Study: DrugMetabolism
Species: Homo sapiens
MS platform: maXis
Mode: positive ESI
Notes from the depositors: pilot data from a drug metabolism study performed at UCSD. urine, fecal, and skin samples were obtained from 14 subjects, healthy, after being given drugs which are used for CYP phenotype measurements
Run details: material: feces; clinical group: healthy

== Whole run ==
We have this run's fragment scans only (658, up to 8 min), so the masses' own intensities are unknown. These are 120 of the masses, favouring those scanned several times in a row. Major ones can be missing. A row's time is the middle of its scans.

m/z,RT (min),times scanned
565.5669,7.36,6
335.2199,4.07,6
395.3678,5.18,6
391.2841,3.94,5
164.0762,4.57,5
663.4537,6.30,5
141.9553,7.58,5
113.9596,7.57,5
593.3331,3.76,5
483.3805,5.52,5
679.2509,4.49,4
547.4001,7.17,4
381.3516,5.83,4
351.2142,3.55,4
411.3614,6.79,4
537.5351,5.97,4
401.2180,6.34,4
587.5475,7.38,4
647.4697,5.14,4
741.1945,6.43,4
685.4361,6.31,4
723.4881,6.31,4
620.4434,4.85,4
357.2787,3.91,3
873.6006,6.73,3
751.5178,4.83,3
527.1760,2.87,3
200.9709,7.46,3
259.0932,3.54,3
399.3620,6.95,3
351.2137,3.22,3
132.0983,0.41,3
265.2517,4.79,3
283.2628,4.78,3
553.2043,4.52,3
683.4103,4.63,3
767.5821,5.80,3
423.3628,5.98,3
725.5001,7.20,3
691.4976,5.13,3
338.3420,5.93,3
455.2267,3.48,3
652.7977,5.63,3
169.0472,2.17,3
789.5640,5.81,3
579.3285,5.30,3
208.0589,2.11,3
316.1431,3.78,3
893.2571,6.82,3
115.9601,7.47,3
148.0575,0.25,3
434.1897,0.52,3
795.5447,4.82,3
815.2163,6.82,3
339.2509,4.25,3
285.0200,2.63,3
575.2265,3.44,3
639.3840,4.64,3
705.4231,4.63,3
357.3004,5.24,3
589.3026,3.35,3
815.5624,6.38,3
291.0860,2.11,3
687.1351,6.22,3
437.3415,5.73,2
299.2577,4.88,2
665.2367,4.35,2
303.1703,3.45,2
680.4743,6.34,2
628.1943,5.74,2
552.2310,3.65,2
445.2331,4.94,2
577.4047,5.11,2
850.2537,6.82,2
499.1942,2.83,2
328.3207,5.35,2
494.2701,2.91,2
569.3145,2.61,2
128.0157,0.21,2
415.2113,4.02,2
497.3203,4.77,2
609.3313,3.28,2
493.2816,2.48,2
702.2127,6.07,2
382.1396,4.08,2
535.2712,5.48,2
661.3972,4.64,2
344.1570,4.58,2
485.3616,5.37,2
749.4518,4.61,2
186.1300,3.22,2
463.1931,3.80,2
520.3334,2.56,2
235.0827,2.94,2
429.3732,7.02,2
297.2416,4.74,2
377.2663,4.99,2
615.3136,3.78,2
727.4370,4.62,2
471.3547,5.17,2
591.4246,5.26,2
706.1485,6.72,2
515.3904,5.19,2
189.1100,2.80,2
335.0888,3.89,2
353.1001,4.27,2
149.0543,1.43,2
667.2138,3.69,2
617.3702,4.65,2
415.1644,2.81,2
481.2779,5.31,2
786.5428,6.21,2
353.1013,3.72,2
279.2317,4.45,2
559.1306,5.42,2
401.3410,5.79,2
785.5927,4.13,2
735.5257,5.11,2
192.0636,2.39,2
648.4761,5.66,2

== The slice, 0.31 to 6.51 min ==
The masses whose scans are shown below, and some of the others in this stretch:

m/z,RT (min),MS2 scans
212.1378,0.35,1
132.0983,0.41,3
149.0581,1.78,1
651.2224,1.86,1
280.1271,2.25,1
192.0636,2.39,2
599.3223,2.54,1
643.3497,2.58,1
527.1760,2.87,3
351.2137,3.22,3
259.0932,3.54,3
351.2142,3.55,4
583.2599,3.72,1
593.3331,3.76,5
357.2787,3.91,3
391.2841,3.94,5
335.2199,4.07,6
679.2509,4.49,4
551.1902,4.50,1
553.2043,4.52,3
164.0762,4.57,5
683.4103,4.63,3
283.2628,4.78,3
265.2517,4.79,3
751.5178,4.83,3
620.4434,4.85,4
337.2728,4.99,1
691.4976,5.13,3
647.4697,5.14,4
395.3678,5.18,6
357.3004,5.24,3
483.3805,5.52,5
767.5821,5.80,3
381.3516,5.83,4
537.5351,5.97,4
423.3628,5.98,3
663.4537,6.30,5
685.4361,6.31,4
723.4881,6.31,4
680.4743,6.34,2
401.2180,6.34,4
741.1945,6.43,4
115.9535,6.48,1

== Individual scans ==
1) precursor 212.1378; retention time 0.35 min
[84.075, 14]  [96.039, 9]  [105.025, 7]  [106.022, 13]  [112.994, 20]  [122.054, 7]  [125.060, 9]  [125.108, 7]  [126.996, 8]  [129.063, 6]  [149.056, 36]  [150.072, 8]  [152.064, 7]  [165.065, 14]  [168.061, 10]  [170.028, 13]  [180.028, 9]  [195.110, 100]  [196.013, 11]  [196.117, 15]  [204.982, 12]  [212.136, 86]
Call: Losses from the precursor: NH3 to 195.110. By mass alone: 125.108 C7H13N2+, 125.060 C7H9O2+. No formula scored well. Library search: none.

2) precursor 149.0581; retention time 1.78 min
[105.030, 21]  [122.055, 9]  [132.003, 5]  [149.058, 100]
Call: Ion formula probably C7H10NaO2+. (p = 0.51).
Fragment ions: 149.058 precursor; 105.030 C5H6NaO+

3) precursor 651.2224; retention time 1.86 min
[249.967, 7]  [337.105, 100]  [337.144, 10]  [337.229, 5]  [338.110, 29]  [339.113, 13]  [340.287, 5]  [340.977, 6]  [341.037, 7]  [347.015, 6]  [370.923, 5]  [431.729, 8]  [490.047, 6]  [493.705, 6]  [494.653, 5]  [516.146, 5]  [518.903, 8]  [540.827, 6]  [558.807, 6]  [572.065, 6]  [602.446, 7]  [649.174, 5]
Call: The ion is C36H36NaO10+. A better scan would help confirm this. (p = 0.95)

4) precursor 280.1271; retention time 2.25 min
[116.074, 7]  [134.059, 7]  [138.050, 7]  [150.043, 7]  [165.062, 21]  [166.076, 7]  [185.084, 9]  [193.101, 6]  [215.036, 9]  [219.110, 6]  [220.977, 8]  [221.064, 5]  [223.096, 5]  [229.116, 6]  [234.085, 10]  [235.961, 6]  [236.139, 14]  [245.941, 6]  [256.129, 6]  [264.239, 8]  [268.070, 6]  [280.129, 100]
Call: Losses from the precursor: CO2 to 236.139, C2H6O to 234.085. No formula scored well. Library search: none.

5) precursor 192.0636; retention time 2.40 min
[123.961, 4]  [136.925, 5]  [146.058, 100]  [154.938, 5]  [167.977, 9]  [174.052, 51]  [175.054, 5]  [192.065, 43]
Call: [M+H]+ of C10H9NO3, probably (2-oxo-2,3-dihydro-1H-indol-3-yl)acetic acid, O=C(O)CC1C(O)=Nc2ccccc21. (p = 0.76).
Possible structures for C10H9NO3 [M+H]+ (probability): (2-oxo-2,3-dihydro-1H-indol-3-yl)acetic acid, O=C(O)CC1C(O)=Nc2ccccc21: 0.76; 4-hydroxy-1,2-dihydroquinoline-2-carboxylic acid, O=C(O)C1C=C(O)c2ccccc2N1: 0.03; not listed: 0.21
Fragment ions: 192.065 precursor; 174.052 C10H8NO2+; 146.058 C9H8NO+

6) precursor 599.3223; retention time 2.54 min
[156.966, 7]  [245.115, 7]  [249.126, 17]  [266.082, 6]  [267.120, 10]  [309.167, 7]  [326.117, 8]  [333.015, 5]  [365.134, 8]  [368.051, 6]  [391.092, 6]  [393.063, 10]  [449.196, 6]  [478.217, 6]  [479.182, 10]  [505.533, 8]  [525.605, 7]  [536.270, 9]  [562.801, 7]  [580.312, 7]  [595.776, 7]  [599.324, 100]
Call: Ion formula probably C25H52NaO14+. This ion alone may not settle the call.

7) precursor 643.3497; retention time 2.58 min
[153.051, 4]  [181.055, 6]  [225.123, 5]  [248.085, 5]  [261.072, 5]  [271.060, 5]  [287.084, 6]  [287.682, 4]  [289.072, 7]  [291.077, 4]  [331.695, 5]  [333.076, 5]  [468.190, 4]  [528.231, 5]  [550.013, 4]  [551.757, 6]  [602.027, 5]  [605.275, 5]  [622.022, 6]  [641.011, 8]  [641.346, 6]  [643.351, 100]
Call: Ion formula probably C27H56NaO15+. This ion alone may not settle the call.

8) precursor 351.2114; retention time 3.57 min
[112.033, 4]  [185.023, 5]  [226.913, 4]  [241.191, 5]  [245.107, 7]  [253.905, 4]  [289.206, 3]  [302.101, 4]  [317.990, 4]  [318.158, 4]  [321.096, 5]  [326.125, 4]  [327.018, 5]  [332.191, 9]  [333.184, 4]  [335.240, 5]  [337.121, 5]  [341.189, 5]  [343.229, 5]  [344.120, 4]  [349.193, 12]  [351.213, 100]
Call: Ion formula probably C18H32NaO5+. This ion alone may not settle the call.

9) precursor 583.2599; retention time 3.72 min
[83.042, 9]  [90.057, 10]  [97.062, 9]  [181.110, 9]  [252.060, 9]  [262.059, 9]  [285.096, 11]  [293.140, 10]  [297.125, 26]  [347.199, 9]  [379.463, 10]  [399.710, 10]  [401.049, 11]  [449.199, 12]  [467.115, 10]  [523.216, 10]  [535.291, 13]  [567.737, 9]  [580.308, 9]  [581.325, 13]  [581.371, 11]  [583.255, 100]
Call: Ion formula probably C33H35N4O6+. A better scan would help confirm this. (p = 0.75).
Possible structures for C33H34N4O6 [M+H]+ (probability): C=CC1=C(C)C(=O)NC1=Cc1[nH]c(Cc2[nH]c3c(c2CCC(=O)O)C(C)C2=C(C=C)C(=O)NC2=C3)c(CCC(=O)O)c1C: 0.23; COc1cn2c(c(Cc3c4n(cc(OC)c3=O)-c3c(ccnc3CC(C)C)C4O)c1=O)C(=O)c1ccnc(CC(C)C)c1-2 (in silico): 0.05; not listed: 0.72
Fragment ions: 583.255 precursor; 523.216 C32H31N2O5+; 449.199 C28H25N4O2+; 347.199 C24H27O2+; 285.096 C14H13N4O3+; 262.059 C15H8N3O2+; 252.060 C10H10N3O5+

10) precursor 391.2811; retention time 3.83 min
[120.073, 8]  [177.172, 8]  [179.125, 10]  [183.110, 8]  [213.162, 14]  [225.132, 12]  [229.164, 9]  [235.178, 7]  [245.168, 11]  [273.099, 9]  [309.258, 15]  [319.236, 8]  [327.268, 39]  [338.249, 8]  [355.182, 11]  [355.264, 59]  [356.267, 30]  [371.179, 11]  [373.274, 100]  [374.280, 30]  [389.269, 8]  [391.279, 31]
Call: Ion formula probably C24H39O4+. (p = 0.84).
Fragment ions: 391.279 precursor; 373.274 C24H37O3+; 355.264 C24H35O2+; 327.268 C23H35O+; 309.258 C23H33+; 213.162 C16H21+

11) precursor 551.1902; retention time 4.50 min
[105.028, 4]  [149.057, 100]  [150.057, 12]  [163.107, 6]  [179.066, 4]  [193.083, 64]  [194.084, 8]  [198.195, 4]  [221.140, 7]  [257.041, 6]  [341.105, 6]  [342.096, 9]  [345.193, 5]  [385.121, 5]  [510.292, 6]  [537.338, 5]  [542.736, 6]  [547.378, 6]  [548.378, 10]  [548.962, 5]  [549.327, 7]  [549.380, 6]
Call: The ion is C30H31O10+. A better scan would help confirm this. Some main peaks are unassigned, so the spectrum may be mixed.

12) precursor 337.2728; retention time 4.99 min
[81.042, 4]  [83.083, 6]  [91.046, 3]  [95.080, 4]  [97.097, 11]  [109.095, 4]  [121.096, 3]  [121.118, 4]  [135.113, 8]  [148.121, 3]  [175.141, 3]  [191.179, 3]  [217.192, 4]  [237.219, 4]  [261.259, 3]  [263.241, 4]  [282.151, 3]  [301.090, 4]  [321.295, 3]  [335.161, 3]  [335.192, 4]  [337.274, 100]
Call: Ion formula probably C21H37O3+. A better scan would help confirm this.

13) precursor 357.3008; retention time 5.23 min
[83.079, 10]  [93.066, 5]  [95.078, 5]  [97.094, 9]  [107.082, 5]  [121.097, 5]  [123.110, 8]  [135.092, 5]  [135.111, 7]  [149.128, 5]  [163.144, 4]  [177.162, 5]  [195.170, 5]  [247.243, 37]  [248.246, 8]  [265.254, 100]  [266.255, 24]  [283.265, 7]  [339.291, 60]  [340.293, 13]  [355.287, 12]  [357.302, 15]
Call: Likely formula C21H40O4 ([M+H]+, ion C21H41O4+). A better scan would help confirm this. (p = 0.78).
Fragment ions: 357.302 precursor; 339.291 C21H39O3+; 283.265 C18H35O2+; 265.254 C18H33O+; 247.243 C18H31+; 177.162 C13H21+

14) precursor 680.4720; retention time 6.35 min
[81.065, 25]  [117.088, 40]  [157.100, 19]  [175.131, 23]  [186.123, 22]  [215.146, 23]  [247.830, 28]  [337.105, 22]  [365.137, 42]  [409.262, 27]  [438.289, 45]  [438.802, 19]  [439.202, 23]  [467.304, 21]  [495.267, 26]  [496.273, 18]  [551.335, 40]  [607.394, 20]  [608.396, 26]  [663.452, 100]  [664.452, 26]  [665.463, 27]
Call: Ion formula probably C42H67NO4P+. A better scan would help confirm this.

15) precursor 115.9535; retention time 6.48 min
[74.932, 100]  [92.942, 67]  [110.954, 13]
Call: Likely inorganic or metal-containing ion. (p = 0.80)

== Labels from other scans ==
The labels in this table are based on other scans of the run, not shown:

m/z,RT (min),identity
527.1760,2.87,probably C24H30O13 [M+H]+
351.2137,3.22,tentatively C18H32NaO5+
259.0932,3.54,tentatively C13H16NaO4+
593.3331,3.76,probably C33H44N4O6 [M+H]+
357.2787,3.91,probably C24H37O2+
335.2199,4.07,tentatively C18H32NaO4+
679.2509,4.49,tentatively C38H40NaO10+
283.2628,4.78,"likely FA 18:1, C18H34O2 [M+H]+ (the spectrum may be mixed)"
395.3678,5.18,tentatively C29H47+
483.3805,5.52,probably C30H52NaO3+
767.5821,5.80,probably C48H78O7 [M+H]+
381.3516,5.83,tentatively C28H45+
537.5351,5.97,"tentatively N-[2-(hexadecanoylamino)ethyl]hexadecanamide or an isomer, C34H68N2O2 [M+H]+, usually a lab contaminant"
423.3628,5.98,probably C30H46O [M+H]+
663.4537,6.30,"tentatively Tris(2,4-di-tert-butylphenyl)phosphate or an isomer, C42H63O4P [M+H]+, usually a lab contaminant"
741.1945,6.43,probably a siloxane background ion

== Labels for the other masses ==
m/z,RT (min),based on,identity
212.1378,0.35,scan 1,unlabelled
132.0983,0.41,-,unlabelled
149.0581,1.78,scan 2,tentatively C7H10NaO2+
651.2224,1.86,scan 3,probably C36H36NaO10+
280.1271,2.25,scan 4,unlabelled
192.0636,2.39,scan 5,"likely (2-oxo-2,3-dihydro-1H-indol-3-yl)acetic acid, C10H9NO3 [M+H]+"
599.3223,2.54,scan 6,tentatively C25H52NaO14+
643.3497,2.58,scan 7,tentatively C27H56NaO15+
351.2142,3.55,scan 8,tentatively C18H32NaO5+
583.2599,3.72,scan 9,tentatively C33H35N4O6+
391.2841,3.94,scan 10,tentatively C24H39O4+
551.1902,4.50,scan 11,probably C30H31O10+ (the spectrum may be mixed)
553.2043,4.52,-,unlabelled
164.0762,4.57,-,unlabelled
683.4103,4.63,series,"likely an ethoxylated polymer, in a series with steps of C2H4O"
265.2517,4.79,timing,probably [M+H-H2O]+ of the molecule that gives 283.2628 (likely FA 18:1)
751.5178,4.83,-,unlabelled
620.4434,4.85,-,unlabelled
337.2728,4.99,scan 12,tentatively C21H37O3+
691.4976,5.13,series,"likely an ethoxylated polymer, in a series with steps of C2H4O"
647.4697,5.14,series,"likely an ethoxylated polymer, in a series with steps of C2H4O"
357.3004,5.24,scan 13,probably C21H40O4 [M+H]+
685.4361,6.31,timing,"probably [M+Na]+ of the molecule that gives 663.4537 (tentatively Tris(2,4-di-tert-butylphenyl)phosphate or an isomer), usually a lab contaminant"
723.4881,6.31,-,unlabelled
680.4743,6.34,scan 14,tentatively C42H67NO4P+
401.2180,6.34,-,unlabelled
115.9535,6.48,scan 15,probably an inorganic or metal-containing ion

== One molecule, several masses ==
- At 4.78 min, 2 masses probably come from one molecule, likely FA 18:1 (C18H34O2): 283.2628 [M+H]+ and 265.2517 [M+H-H2O]+.
- At 6.30 min, 2 masses probably come from one molecule, tentatively Tris(2,4-di-tert-butylphenyl)phosphate or an isomer (C42H63O4P), usually a lab contaminant: 663.4537 [M+H]+ and 685.4361 [M+Na]+.